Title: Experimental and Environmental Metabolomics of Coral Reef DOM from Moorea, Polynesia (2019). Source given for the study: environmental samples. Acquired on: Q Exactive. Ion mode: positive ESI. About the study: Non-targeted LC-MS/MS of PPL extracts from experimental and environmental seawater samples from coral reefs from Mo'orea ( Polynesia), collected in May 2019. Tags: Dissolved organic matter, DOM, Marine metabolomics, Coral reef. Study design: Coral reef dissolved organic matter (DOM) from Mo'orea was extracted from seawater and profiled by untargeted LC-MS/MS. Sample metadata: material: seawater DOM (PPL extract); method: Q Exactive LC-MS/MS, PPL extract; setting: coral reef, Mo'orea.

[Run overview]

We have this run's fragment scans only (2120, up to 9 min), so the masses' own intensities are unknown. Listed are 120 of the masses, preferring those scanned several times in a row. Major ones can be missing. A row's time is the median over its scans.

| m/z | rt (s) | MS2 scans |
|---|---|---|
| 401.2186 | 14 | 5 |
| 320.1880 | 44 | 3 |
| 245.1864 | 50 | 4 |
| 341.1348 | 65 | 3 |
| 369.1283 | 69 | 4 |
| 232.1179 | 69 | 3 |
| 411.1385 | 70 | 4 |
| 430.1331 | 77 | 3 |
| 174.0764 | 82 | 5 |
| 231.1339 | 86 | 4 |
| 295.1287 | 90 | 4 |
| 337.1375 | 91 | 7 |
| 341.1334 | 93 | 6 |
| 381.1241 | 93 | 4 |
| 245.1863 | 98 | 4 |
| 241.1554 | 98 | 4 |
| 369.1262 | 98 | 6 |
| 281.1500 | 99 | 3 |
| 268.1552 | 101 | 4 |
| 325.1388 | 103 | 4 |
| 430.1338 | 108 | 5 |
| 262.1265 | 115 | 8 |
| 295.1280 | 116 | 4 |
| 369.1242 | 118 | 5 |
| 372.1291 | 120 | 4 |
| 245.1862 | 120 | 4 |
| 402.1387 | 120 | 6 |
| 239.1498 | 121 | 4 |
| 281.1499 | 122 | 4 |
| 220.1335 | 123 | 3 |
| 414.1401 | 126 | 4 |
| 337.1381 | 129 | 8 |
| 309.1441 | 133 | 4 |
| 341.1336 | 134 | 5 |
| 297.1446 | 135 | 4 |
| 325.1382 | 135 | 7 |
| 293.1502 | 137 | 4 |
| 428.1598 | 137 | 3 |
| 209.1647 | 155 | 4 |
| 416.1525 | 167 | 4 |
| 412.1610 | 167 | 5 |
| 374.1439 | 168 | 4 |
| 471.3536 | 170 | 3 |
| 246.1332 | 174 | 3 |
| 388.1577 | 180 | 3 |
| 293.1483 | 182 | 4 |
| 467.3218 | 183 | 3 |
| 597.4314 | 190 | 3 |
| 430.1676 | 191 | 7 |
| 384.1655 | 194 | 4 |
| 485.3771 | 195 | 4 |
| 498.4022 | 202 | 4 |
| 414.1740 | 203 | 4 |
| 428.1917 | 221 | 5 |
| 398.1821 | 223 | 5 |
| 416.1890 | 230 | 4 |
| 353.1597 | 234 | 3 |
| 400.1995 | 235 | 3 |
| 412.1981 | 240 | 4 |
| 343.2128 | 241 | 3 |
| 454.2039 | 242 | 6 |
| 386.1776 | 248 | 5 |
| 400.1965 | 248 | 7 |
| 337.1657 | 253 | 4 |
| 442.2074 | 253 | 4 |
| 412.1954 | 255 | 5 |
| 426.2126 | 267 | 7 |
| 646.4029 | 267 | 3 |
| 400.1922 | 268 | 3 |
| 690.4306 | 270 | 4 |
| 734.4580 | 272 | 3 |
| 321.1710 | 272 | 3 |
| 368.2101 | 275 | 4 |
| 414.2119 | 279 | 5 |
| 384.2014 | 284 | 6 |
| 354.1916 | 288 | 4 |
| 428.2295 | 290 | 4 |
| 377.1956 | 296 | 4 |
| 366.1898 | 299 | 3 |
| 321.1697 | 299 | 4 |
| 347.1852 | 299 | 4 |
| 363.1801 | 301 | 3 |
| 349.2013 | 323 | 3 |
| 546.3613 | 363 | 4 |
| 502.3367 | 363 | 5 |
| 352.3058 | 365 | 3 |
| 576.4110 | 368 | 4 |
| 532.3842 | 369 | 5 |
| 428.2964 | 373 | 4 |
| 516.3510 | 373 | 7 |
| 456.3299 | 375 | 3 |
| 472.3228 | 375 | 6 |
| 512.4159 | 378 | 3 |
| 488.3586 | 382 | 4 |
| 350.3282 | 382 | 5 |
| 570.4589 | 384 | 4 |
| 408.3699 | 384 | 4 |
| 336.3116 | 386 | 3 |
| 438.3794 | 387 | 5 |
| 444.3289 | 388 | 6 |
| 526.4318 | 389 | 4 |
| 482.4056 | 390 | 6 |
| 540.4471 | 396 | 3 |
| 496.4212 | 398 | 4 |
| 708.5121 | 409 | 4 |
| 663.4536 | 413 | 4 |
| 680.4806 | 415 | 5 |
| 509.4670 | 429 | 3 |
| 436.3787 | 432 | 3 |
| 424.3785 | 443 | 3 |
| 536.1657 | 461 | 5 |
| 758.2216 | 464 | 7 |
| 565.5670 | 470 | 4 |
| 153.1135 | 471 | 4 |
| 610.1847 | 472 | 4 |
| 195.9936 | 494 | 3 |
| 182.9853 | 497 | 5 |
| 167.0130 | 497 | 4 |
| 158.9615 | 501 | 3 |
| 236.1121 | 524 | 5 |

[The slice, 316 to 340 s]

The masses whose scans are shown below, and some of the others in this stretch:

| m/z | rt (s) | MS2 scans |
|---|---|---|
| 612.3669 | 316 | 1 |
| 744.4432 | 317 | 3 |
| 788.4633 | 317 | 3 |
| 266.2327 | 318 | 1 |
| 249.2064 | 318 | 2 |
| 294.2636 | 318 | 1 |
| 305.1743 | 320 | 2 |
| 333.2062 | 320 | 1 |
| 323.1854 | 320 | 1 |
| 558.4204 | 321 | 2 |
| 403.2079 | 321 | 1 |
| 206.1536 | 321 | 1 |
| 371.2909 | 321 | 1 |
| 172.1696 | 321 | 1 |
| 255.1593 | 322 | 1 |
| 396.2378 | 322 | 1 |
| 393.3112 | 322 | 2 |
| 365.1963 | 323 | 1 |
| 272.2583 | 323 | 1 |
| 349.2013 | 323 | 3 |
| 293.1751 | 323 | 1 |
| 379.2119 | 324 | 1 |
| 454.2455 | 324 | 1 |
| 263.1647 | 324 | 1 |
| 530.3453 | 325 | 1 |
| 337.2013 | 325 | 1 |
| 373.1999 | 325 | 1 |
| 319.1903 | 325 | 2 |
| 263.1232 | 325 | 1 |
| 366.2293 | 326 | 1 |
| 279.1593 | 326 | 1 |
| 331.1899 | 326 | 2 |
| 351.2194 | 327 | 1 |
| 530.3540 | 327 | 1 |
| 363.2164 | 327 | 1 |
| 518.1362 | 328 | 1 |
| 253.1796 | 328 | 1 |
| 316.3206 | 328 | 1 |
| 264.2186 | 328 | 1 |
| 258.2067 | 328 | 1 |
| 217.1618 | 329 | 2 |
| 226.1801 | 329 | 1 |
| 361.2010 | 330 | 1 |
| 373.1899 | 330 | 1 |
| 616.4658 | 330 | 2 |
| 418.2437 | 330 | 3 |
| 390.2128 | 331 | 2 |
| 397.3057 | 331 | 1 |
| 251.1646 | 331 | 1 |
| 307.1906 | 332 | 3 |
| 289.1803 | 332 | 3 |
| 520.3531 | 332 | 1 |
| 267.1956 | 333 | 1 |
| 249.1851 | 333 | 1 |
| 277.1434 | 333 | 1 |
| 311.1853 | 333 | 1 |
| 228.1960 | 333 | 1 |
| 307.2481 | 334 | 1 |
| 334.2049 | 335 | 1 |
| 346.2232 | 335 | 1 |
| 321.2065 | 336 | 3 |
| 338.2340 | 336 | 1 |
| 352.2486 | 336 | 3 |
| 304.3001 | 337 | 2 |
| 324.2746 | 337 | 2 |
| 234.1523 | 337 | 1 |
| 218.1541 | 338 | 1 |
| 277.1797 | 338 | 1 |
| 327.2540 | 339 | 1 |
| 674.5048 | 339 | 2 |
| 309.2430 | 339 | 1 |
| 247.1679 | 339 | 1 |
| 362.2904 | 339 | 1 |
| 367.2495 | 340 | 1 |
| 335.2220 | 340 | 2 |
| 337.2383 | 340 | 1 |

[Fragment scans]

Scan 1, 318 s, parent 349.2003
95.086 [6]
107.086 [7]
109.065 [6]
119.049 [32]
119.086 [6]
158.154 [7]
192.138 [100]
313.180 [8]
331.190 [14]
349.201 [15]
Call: C20H29O5+; most likely C20H28O5 as [M+H]+. No structure assigned. Much of the strong signal is not assigned to this ion.

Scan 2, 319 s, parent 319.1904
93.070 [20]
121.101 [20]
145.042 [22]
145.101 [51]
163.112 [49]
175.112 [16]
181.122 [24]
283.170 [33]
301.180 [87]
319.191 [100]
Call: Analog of parthenolide (C=C1C(=O)OC2C1CCC(C)=CCCC1(C)OC21); mass difference +70.0419, +C4H6O. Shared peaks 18, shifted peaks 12. Likely C19H26O4, observed as [M+H]+. Treat the relationship as a lead only.
Peak assignments:
  319.191 C19H27O4+ (precursor)
  301.180 C19H25O3+ (H2O lost)
  283.170 C19H23O2+ (2 H2O lost)
  175.112 C12H15O+
  163.112 C11H15O+
  145.101 C11H13+
  121.101 C9H13+
  93.070 C7H9+

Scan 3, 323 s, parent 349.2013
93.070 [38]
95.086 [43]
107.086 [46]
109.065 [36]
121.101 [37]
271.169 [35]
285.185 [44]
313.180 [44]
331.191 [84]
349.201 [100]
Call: Composition C20H29O5+; not identified further.
Peak assignments:
  349.201 C20H29O5+ (precursor)
  331.191 C20H27O4+ (H2O lost)
  313.180 C20H25O3+ (2 H2O lost)
  285.185 C19H25O2+ (CH2O2 + H2O lost)
  271.169 C18H23O2+ (C2H6O3 lost)
  121.101 C9H13+
  109.065 C7H9O+
  107.086 C8H11+
  95.086 C7H11+
  93.070 C7H9+

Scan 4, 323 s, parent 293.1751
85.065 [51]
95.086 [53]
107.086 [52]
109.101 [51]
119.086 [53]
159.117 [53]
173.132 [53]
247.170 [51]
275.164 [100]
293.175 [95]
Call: Level 3: related to the [M+H]+ ion of parthenolide, C=C1C(=O)OC2C1CCC(C)=CCCC1(C)OC21, with +C2H4O (+44.0262 Da). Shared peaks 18, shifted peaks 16. So [M+H]+ of C17H24O4. Treat the relationship as a lead only.
Peak assignments:
  293.175 C17H25O4+ (precursor)
  275.164 C17H23O3+ (H2O lost)
  247.170 C16H23O2+ (CH2O2 lost)
  159.117 C12H15+
  119.086 C9H11+
  109.101 C8H13+
  107.086 C8H11+
  95.086 C7H11+

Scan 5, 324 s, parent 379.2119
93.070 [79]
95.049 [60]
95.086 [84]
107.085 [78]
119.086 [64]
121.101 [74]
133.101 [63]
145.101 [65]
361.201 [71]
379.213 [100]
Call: C21H31O6+; most likely C21H30O6 as [M+H]+. No structure assigned.
Peak assignments:
  379.213 C21H31O6+ (precursor)
  361.201 C21H29O5+ (H2O lost)
  145.101 C11H13+
  133.101 C10H13+
  121.101 C9H13+
  119.086 C9H11+
  107.085 C8H11+
  95.086 C7H11+
  95.049 C6H7O+
  93.070 C7H9+

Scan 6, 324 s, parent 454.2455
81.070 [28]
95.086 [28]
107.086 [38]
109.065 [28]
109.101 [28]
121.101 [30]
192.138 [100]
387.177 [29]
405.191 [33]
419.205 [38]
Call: Composition C23H36NO8+; not identified further.
Peak assignments:
  405.191 C22H29O7+
  192.138 C12H18NO+
  121.101 C9H13+
  109.101 C8H13+
  109.065 C7H9O+
  107.086 C8H11+
  95.086 C7H11+
  81.070 C6H9+

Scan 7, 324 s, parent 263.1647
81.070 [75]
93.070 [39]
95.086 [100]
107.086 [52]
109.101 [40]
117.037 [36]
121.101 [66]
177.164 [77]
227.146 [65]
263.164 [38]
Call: Composition C16H23O3+; not identified further.
Peak assignments:
  263.164 C16H23O3+ (precursor)
  177.164 C13H21+ (C3H2O3 lost)
  121.101 C9H13+
  109.101 C8H13+
  107.086 C8H11+
  95.086 C7H11+
  93.070 C7H9+
  81.070 C6H9+

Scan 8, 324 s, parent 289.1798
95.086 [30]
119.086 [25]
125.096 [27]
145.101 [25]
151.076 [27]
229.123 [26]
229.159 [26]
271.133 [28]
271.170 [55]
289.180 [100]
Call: Composition C18H25O3+; not identified further.
Peak assignments:
  289.180 C18H25O3+ (precursor)
  271.170 C18H23O2+ (H2O lost)
  229.159 C16H21O+ (C2H4O2 lost)
  229.123 C15H17O2+ (C3H8O lost)
  151.076 C9H11O2+
  145.101 C11H13+
  125.096 C8H13O+
  119.086 C9H11+
  95.086 C7H11+

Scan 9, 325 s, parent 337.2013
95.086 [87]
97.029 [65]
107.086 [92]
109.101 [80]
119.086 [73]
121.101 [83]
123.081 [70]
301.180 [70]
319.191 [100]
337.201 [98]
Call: Best ion formula, uncertain: C19H29O5+.
Peak assignments:
  337.201 C19H29O5+ (precursor)
  319.191 C19H27O4+ (H2O lost)
  301.180 C19H25O3+ (2 H2O lost)
  123.081 C8H11O+
  121.101 C9H13+
  119.086 C9H11+
  109.101 C8H13+
  107.086 C8H11+
  97.029 C5H5O2+
  95.086 C7H11+

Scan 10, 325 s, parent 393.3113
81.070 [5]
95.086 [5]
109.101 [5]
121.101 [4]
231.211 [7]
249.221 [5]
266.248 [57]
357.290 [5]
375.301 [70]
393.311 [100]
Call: Composition C23H41N2O3+; not identified further.
Peak assignments:
  393.311 C23H41N2O3+ (precursor)
  375.301 C23H39N2O2+ (H2O lost)
  357.290 C23H37N2O+ (2 H2O lost)
  266.248 C17H32NO+
  249.221 C17H29O+
  231.211 C17H27+
  121.101 C9H13+
  109.101 C8H13+
  95.086 C7H11+
  81.070 C6H9+

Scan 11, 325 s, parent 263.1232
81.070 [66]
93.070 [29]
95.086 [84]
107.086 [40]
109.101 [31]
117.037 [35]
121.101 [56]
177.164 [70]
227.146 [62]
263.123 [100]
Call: Best ion formula, uncertain: C13H24ClOS+.
Peak assignments:
  263.123 C13H24ClOS+ (precursor)
  227.146 C13H23OS+ (HCl lost)
  177.164 C13H21+
  121.101 C9H13+
  117.037 C5H9OS+
  109.101 C8H13+
  107.086 C8H11+
  95.086 C7H11+
  93.070 C7H9+
  81.070 C6H9+

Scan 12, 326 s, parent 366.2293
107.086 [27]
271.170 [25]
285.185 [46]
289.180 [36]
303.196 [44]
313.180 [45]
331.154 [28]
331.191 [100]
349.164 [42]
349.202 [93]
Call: Comes out with scan 1, and the two masses fit one molecule, C20H28O5, as [M+H]+ there and [M+NH4]+ here. So this ion is probably C20H32NO5+.
Peak assignments:
  349.202 C20H29O5+ (NH3 lost)
  331.191 C20H27O4+ (H2O + NH3 lost)
  313.180 C20H25O3+ (2 H2O + NH3 lost)
  303.196 C19H27O3+ (CH5NO2 lost)
  289.180 C18H25O3+ (C2H7NO2 lost)
  285.185 C19H25O2+
  271.170 C18H23O2+
  107.086 C8H11+

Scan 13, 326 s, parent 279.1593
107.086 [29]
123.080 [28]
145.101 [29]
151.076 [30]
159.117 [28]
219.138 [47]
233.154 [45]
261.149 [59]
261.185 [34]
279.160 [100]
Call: Composition C16H23O4+; not identified further.
Peak assignments:
  279.160 C16H23O4+ (precursor)
  261.149 C16H21O3+ (H2O lost)
  233.154 C15H21O2+ (CH2O2 lost)
  219.138 C14H19O2+ (C2H4O2 lost)
  159.117 C12H15+
  151.076 C9H11O2+
  145.101 C11H13+
  123.080 C8H11O+
  107.086 C8H11+

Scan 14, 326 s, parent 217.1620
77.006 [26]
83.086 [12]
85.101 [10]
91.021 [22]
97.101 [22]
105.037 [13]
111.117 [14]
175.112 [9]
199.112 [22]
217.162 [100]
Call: C12H25OS+; most likely C12H24OS as [M+H]+. No structure assigned.
Peak assignments:
  217.162 C12H25OS+ (precursor)
  111.117 C8H15+
  105.037 C4H9OS+
  97.101 C7H13+
  91.021 C3H7OS+
  85.101 C6H13+
  83.086 C6H11+
  77.006 C2H5OS+

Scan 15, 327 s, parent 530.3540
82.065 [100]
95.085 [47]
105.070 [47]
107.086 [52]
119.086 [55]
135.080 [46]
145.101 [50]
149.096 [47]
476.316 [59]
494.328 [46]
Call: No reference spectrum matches. No formula scored well. Low-mass fragments fit 149.096 C10H13O+, 145.101 C11H13+, 135.080 C9H11O+, 119.086 C9H11+, 107.086 C8H11+, 105.070 C8H9+, 95.085 C7H11+, 82.065 C5H8N+.

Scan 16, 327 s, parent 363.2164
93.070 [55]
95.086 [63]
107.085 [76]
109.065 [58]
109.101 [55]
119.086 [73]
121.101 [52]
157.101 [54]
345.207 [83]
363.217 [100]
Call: C21H31O5+; most likely C21H30O5 as [M+H]+. No structure assigned.
Peak assignments:
  363.217 C21H31O5+ (precursor)
  345.207 C21H29O4+ (H2O lost)
  157.101 C12H13+
  121.101 C9H13+
  119.086 C9H11+
  109.101 C8H13+
  109.065 C7H9O+
  107.085 C8H11+
  95.086 C7H11+
  93.070 C7H9+

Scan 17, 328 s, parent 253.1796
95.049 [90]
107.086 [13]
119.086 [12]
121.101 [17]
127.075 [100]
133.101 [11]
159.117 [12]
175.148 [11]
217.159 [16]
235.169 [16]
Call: C15H25O3+; most likely C15H24O3 as [M+H]+. No structure assigned.
Peak assignments:
  235.169 C15H23O2+ (H2O lost)
  217.159 C15H21O+ (2 H2O lost)
  175.148 C13H19+ (C2H6O3 lost)
  159.117 C12H15+
  133.101 C10H13+
  127.075 C7H11O2+
  121.101 C9H13+
  119.086 C9H11+
  107.086 C8H11+
  95.049 C6H7O+

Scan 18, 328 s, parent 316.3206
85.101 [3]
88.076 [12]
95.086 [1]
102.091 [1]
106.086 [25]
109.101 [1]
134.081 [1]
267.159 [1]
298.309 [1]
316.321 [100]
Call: Composition C19H42NO2+; not identified further.
Peak assignments:
  316.321 C19H42NO2+ (precursor)
  85.101 C6H13+

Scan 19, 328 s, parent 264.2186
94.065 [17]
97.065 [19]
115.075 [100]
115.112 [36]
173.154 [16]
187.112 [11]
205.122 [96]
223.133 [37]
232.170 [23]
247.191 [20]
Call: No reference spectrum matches. No formula scored well. Low-mass fragments fit 173.154 C10H21O2+, 115.112 C7H15O+.

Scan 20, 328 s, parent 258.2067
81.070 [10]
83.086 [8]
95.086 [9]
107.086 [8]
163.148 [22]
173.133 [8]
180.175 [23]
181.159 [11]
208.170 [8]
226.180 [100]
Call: C14H28NO3+; most likely C14H27NO3 as [M+H]+. No structure assigned. Class: Fatty Acyls.
Chance of each structure for C14H27NO3 [M+H]+:
  COC(=O)CCCCCCCCCCCC(N)=O (in silico): 0.09
  14-amino-14-oxotetradecanoic acid, NC(=O)CCCCCCCCCCCCC(=O)O (in silico): 0.03
  not listed: 0.88
Peak assignments:
  226.180 C13H24NO2+ (CH4O lost)
  208.170 C13H22NO+
  181.159 C12H21O+ (C2H7NO2 lost)
  180.175 C12H22N+ (C2H6O3 lost)
  173.133 C13H17+
  163.148 C12H19+
  107.086 C8H11+
  95.086 C7H11+
  83.086 C6H11+
  81.070 C6H9+

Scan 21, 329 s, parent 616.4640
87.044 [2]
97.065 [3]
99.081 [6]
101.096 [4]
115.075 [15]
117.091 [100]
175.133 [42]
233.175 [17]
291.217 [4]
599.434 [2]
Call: PPG (10), CC(O)COC(C)COC(C)COC(C)COC(C)COC(C)COC(C)COC(C)COC(C)COC(C)CO or a close isomer (C30H62O11, [M+NH4]+). Class: Organooxygen compounds.
Chance of each structure for C30H62O11 [M+NH4]+:
  PPG (10), CC(O)COC(C)COC(C)COC(C)COC(C)COC(C)COC(C)COC(C)COC(C)COC(C)CO: 0.48
  CC(O)COC(C)COC(C)COC(C)COC(C)COCC(C)OCC(C)OCC(C)OCC(C)OCC(C)O: 0.10
  not listed: 0.42
Peak assignments:
  233.175 C12H25O4+
  175.133 C9H19O3+
  117.091 C6H13O2+
  115.075 C6H11O2+
  99.081 C6H11O+

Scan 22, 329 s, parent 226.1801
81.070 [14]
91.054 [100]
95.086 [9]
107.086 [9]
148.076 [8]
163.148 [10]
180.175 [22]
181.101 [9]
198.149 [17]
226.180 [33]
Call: Composition C13H24NO2+; not identified further.
Peak assignments:
  226.180 C13H24NO2+ (precursor)
  198.149 C11H20NO2+ (C2H4 lost)
  180.175 C12H22N+ (CH2O2 lost)
  163.148 C12H19+ (CH5NO2 lost)
  107.086 C8H11+
  95.086 C7H11+
  91.054 C7H7+
  81.070 C6H9+

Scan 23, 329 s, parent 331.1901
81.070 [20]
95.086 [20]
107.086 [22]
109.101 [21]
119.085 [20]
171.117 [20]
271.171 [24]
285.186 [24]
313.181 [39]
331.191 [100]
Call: Elutes with scan 1, and the two masses fit one molecule, C20H28O5, as [M+H]+ there and [M+H-H2O]+ here. That would make the ion C20H27O4+.
Peak assignments:
  331.191 C20H27O4+ (precursor)
  313.181 C20H25O3+ (H2O lost)
  285.186 C19H25O2+ (CH2O2 lost)
  271.171 C18H23O2+ (C2H4O2 lost)
  171.117 C13H15+
  119.085 C9H11+
  109.101 C8H13+
  107.086 C8H11+
  95.086 C7H11+
  81.070 C6H9+

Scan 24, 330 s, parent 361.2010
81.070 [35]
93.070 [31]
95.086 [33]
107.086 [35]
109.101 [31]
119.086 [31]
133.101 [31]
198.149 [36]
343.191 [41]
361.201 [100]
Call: Composition C21H29O5+; not identified further.
Peak assignments:
  361.201 C21H29O5+ (precursor)
  343.191 C21H27O4+ (H2O lost)
  133.101 C10H13+
  119.086 C9H11+
  109.101 C8H13+
  107.086 C8H11+
  95.086 C7H11+
  93.070 C7H9+
  81.070 C6H9+

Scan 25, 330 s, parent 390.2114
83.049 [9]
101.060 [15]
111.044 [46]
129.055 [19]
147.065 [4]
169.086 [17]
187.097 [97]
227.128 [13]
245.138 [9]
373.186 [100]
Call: Composition C18H32NO8+; not identified further. Class: Carboxylic acids and derivatives.
Peak assignments:
  373.186 C18H29O8+ (NH3 lost)
  245.138 C12H21O5+
  227.128 C12H19O4+
  187.097 C9H15O4+
  169.086 C9H13O3+
  147.065 C6H11O4+
  129.055 C6H9O3+
  111.044 C6H7O2+
  101.060 C5H9O2+
  83.049 C5H7O+

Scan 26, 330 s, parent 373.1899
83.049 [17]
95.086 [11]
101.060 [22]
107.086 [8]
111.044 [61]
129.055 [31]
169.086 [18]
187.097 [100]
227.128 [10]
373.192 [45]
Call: The ion at 187.097 would be the monomer if this is a proton-bound dimer. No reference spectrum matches. No formula scored well. Low-mass fragments fit 129.055 C6H9O3+, 111.044 C6H7O2+, 107.086 C8H11+, 101.060 C5H9O2+, 95.086 C7H11+, 83.049 C5H7O+.

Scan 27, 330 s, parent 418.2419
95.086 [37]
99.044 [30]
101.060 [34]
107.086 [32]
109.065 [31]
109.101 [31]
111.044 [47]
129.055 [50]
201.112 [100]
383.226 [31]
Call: Best ion formula, uncertain: C20H36NO8+. This scan alone may not settle the call.
Peak assignments:
  201.112 C10H17O4+
  129.055 C6H9O3+
  111.044 C6H7O2+
  109.101 C8H13+
  109.065 C7H9O+
  107.086 C8H11+
  101.060 C5H9O2+
  99.044 C5H7O2+
  95.086 C7H11+

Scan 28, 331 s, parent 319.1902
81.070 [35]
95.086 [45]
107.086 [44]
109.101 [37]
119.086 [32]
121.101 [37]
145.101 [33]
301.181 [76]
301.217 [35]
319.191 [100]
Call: Composition C19H27O4+; not identified further.
Peak assignments:
  319.191 C19H27O4+ (precursor)
  301.181 C19H25O3+ (H2O lost)
  145.101 C11H13+
  121.101 C9H13+
  119.086 C9H11+
  109.101 C8H13+
  107.086 C8H11+
  95.086 C7H11+
  81.070 C6H9+

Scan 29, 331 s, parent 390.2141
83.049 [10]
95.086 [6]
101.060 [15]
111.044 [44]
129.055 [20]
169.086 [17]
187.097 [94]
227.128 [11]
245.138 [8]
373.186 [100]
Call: Composition C18H32NO8+; not identified further.
Peak assignments:
  373.186 C18H29O8+ (NH3 lost)
  245.138 C12H21O5+
  227.128 C12H19O4+
  187.097 C9H15O4+
  169.086 C9H13O3+
  129.055 C6H9O3+
  111.044 C6H7O2+
  101.060 C5H9O2+
  95.086 C7H11+
  83.049 C5H7O+

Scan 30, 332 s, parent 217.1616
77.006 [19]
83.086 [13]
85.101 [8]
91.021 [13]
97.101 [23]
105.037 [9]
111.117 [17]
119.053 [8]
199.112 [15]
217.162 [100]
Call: C12H25OS+; most likely C12H24OS as [M+H]+. No structure assigned.
Peak assignments:
  217.162 C12H25OS+ (precursor)
  119.053 C5H11OS+ (C7H14 lost)
  111.117 C8H15+
  105.037 C4H9OS+
  97.101 C7H13+
  91.021 C3H7OS+
  85.101 C6H13+
  83.086 C6H11+
  77.006 C2H5OS+

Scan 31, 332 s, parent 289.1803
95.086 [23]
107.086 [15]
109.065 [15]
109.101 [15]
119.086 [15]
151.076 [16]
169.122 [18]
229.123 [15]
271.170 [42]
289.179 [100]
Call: Composition C18H25O3+; not identified further.
Peak assignments:
  289.179 C18H25O3+ (precursor)
  271.170 C18H23O2+ (H2O lost)
  229.123 C15H17O2+ (C3H8O lost)
  169.122 C10H17O2+
  151.076 C9H11O2+
  119.086 C9H11+
  109.101 C8H13+
  109.065 C7H9O+
  107.086 C8H11+
  95.086 C7H11+

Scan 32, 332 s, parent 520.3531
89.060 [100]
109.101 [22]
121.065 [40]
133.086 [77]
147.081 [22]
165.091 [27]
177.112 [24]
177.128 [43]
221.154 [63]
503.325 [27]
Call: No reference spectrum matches. No formula scored well. Low-mass fragments fit 133.086 C6H13O3+, 121.065 C8H9O+, 109.101 C8H13+, 89.060 C4H9O2+. Often a marker: 133.086 (polyethylene glycol unit), 89.060 (polyethylene glycol unit); isomers are possible.

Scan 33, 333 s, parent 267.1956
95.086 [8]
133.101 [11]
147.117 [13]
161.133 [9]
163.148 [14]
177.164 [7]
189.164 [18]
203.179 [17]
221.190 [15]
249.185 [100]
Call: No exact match. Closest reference: 12,15-dihydroxy-7-methyl-8-oxabicyclo[11.3.0]hexadeca-2,10-dien-9-one, CC1CCCC=CC2CC(O)CC2C(O)C=CC(=O)O1 ([M+H-H2O]+ 263.1642), shifted by +4.0313 (+H4). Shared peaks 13, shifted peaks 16. That gives C16H27O3+. The link is tentative.
Peak assignments:
  249.185 C16H25O2+ (H2O lost)
  221.190 C15H25O+ (CH2O2 lost)
  203.179 C15H23+ (CH2O2 + H2O lost)
  189.164 C14H21+ (C2H6O3 lost)
  177.164 C13H21+ (C3H6O3 lost)
  163.148 C12H19+
  161.133 C12H17+
  147.117 C11H15+
  133.101 C10H13+
  95.086 C7H11+

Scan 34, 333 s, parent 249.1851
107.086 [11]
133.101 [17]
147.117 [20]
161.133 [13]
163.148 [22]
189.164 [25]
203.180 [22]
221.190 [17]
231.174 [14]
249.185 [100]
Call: Composition C16H25O2+; not identified further.
Peak assignments:
  249.185 C16H25O2+ (precursor)
  231.174 C16H23O+ (H2O lost)
  221.190 C15H25O+ (CO lost)
  203.180 C15H23+ (CH2O2 lost)
  189.164 C14H21+ (C2H4O2 lost)
  163.148 C12H19+ (C4H6O2 lost)
  161.133 C12H17+ (C4H8O2 lost)
  147.117 C11H15+
  133.101 C10H13+
  107.086 C8H11+

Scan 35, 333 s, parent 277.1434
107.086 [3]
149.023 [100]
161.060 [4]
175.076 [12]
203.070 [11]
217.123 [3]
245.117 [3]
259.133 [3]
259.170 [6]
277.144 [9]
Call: Composition C16H21O4+; not identified further.
Peak assignments:
  277.144 C16H21O4+ (precursor)
  203.070 C12H11O3+ (C4H10O lost)
  175.076 C11H11O2+
  161.060 C10H9O2+
  149.023 C8H5O3+

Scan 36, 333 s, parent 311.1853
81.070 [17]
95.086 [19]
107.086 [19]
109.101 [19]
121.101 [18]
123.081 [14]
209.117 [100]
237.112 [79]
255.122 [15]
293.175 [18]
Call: C17H27O5+; most likely C17H26O5 as [M+H]+. No structure assigned.
Peak assignments:
  293.175 C17H25O4+ (H2O lost)
  255.122 C13H19O5+ (C4H8 lost)
  237.112 C13H17O4+ (C4H10O lost)
  209.117 C12H17O3+
  123.081 C8H11O+
  121.101 C9H13+
  109.101 C8H13+
  107.086 C8H11+
  95.086 C7H11+
  81.070 C6H9+

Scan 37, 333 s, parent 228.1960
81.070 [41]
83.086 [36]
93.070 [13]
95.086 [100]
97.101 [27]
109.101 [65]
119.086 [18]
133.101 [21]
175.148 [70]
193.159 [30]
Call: Composition C13H26NO2+; not identified further. Class: Fatty Acyls.
Peak assignments:
  193.159 C13H21O+ (H2O + NH3 lost)
  175.148 C13H19+ (2 H2O + NH3 lost)
  133.101 C10H13+
  119.086 C9H11+
  109.101 C8H13+
  97.101 C7H13+
  95.086 C7H11+
  93.070 C7H9+
  83.086 C6H11+
  81.070 C6H9+

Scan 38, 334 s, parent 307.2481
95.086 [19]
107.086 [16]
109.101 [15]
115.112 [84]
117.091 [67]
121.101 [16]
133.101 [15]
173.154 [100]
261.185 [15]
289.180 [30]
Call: C16H35O5+; most likely C16H34O5 as [M+H]+. No structure assigned.
Peak assignments:
  173.154 C10H21O2+
  133.101 C10H13+
  121.101 C9H13+
  117.091 C6H13O2+
  115.112 C7H15O+
  109.101 C8H13+
  107.086 C8H11+
  95.086 C7H11+

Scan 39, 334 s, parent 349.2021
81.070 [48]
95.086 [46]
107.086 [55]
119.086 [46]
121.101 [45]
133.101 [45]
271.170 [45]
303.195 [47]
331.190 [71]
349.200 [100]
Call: Composition C20H29O5+; not identified further.
Peak assignments:
  349.200 C20H29O5+ (precursor)
  331.190 C20H27O4+ (H2O lost)
  303.195 C19H27O3+ (CH2O2 lost)
  271.170 C18H23O2+ (C2H6O3 lost)
  133.101 C10H13+
  121.101 C9H13+
  119.086 C9H11+
  107.086 C8H11+
  95.086 C7H11+
  81.070 C6H9+

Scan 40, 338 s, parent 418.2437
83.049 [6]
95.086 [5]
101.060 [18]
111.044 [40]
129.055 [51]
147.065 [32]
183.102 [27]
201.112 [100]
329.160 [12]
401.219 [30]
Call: Composition C20H36NO8+; not identified further.
Peak assignments:
  401.219 C20H33O8+ (NH3 lost)
  329.160 C16H25O7+ (C4H11NO lost)
  201.112 C10H17O4+
  183.102 C10H15O3+
  147.065 C6H11O4+
  129.055 C6H9O3+
  111.044 C6H7O2+
  101.060 C5H9O2+
  95.086 C7H11+
  83.049 C5H7O+

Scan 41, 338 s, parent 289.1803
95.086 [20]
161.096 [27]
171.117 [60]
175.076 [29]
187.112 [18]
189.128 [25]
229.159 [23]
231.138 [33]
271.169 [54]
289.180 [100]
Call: Composition C18H25O3+; not identified further.
Peak assignments:
  289.180 C18H25O3+ (precursor)
  271.169 C18H23O2+ (H2O lost)
  231.138 C15H19O2+ (C3H6O lost)
  229.159 C16H21O+ (C2H4O2 lost)
  189.128 C13H17O+
  187.112 C13H15O+
  175.076 C11H11O2+
  171.117 C13H15+
  161.096 C11H13O+
  95.086 C7H11+

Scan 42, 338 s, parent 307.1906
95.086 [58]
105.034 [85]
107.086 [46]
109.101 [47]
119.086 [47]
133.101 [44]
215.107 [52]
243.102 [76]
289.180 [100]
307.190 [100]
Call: Composition C18H27O4+; not identified further. Another ion of the same compound would help confirm this.
Peak assignments:
  307.190 C18H27O4+ (precursor)
  289.180 C18H25O3+ (H2O lost)
  133.101 C10H13+
  119.086 C9H11+
  109.101 C8H13+
  107.086 C8H11+
  105.034 C7H5O+
  95.086 C7H11+

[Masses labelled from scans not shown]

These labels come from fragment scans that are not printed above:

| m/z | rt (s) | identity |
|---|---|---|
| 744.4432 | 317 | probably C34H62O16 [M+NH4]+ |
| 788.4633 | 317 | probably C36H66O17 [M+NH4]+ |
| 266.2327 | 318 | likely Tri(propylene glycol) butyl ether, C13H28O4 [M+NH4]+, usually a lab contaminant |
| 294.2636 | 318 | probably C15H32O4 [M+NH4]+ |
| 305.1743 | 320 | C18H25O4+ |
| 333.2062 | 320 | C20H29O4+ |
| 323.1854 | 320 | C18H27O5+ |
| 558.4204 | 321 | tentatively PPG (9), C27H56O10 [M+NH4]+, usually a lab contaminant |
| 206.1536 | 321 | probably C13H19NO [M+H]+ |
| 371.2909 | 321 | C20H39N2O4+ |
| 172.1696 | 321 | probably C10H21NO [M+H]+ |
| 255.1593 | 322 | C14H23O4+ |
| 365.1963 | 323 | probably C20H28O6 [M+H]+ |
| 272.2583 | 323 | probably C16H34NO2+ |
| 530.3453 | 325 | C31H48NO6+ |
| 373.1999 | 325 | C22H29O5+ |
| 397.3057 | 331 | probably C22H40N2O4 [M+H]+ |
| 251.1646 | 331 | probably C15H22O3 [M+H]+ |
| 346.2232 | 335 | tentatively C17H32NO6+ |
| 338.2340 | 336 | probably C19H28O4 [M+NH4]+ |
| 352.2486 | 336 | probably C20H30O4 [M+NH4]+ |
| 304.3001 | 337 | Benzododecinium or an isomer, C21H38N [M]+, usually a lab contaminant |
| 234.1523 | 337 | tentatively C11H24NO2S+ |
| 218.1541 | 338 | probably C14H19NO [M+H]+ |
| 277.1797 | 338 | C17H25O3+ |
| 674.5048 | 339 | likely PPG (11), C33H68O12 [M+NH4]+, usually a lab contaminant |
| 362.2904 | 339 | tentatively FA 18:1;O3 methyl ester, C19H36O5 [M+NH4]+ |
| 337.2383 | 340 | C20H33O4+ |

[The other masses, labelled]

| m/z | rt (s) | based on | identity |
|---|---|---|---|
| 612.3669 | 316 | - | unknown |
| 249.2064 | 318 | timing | probably [M+H]+ of the molecule that gives 266.2327 (likely Tri(propylene glycol) butyl ether), usually a lab contaminant |
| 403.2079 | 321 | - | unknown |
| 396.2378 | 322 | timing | probably [M+NH4]+ of the molecule that gives 379.2119 (C21H30O6) |
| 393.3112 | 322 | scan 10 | C23H41N2O3+ |
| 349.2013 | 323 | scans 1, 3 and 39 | probably C20H28O5 [M+H]+ (the spectrum may be mixed) |
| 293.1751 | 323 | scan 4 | probably C17H24O4 [M+H]+ |
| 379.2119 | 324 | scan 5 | probably C21H30O6 [M+H]+ |
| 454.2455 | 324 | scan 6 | C23H36NO8+ |
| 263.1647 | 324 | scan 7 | C16H23O3+ |
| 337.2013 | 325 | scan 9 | tentatively C19H29O5+ |
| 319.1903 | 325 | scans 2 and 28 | probably C19H26O4 [M+H]+ |
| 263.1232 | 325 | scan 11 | tentatively C13H24ClOS+ |
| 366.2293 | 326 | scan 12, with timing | probably [M+NH4]+ of the molecule that gives 349.2013 (C20H28O5) |
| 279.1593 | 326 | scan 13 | C16H23O4+ |
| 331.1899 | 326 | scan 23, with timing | probably [M+H-H2O]+ of the molecule that gives 349.2013 (C20H28O5) |
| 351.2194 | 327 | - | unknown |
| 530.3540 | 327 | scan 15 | unknown |
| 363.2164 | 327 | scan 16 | probably C21H30O5 [M+H]+ |
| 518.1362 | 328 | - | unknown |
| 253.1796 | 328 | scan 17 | probably C15H24O3 [M+H]+ |
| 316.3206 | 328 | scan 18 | C19H42NO2+ |
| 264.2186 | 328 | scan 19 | unknown |
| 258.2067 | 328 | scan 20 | probably C14H27NO3 [M+H]+ |
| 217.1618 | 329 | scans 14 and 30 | probably C12H24OS [M+H]+ |
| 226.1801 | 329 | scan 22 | C13H24NO2+ |
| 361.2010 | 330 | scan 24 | C21H29O5+ |
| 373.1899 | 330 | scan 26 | unknown |
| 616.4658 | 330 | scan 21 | PPG (10) or an isomer, C30H62O11 [M+NH4]+, usually a lab contaminant |
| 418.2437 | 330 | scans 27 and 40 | tentatively C20H36NO8+ |
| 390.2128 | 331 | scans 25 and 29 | C18H32NO8+ |
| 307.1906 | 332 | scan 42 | probably C18H27O4+ |
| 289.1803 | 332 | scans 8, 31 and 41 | C18H25O3+ |
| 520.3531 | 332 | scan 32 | unknown |
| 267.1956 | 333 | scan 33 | C16H27O3+ |
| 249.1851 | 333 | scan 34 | C16H25O2+ |
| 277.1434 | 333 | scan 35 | C16H21O4+ |
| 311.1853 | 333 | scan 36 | probably C17H26O5 [M+H]+ |
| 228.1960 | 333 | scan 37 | C13H26NO2+ |
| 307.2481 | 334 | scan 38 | probably C16H34O5 [M+H]+ |
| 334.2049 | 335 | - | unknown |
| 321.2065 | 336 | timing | probably [M+H]+ of the molecule that gives 338.2340 (C19H28O4) |
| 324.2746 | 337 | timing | probably [M+NH4]+ of the molecule that gives 307.2481 (C16H34O5) |
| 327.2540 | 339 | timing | probably [M+H-H2O]+ of the molecule that gives 362.2904 (tentatively FA 18:1;O3 methyl ester) |
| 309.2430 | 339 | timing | probably [M+H-2H2O]+ of the molecule that gives 362.2904 (tentatively FA 18:1;O3 methyl ester) |
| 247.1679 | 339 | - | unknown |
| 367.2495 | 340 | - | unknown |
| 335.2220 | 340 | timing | probably [M+H]+ of the molecule that gives 352.2486 (C20H30O4) |

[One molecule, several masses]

- At 318 s, 2 masses probably come from one molecule, likely Tri(propylene glycol) butyl ether (C13H28O4), usually a lab contaminant: 266.2327 [M+NH4]+ and 249.2064 [M+H]+.
- At 323 s, 3 masses probably come from one molecule, C20H28O5: 349.2013 [M+H]+, 366.2293 [M+NH4]+ and 331.1899 [M+H-H2O]+.
- At 324 s, 2 masses probably come from one molecule, C21H30O6: 379.2119 [M+H]+ and 396.2378 [M+NH4]+.
- At 334 s, 2 masses probably come from one molecule, C16H34O5: 307.2481 [M+H]+ and 324.2746 [M+NH4]+.
- At 336 s, 2 masses probably come from one molecule, C19H28O4: 338.2340 [M+NH4]+ and 321.2065 [M+H]+.
- At 336 s, 2 masses probably come from one molecule, C20H30O4: 352.2486 [M+NH4]+ and 335.2220 [M+H]+.
- At 339 s, 3 masses probably come from one molecule, tentatively FA 18:1;O3 methyl ester (C19H36O5): 362.2904 [M+NH4]+, 327.2540 [M+H-H2O]+ and 309.2430 [M+H-2H2O]+.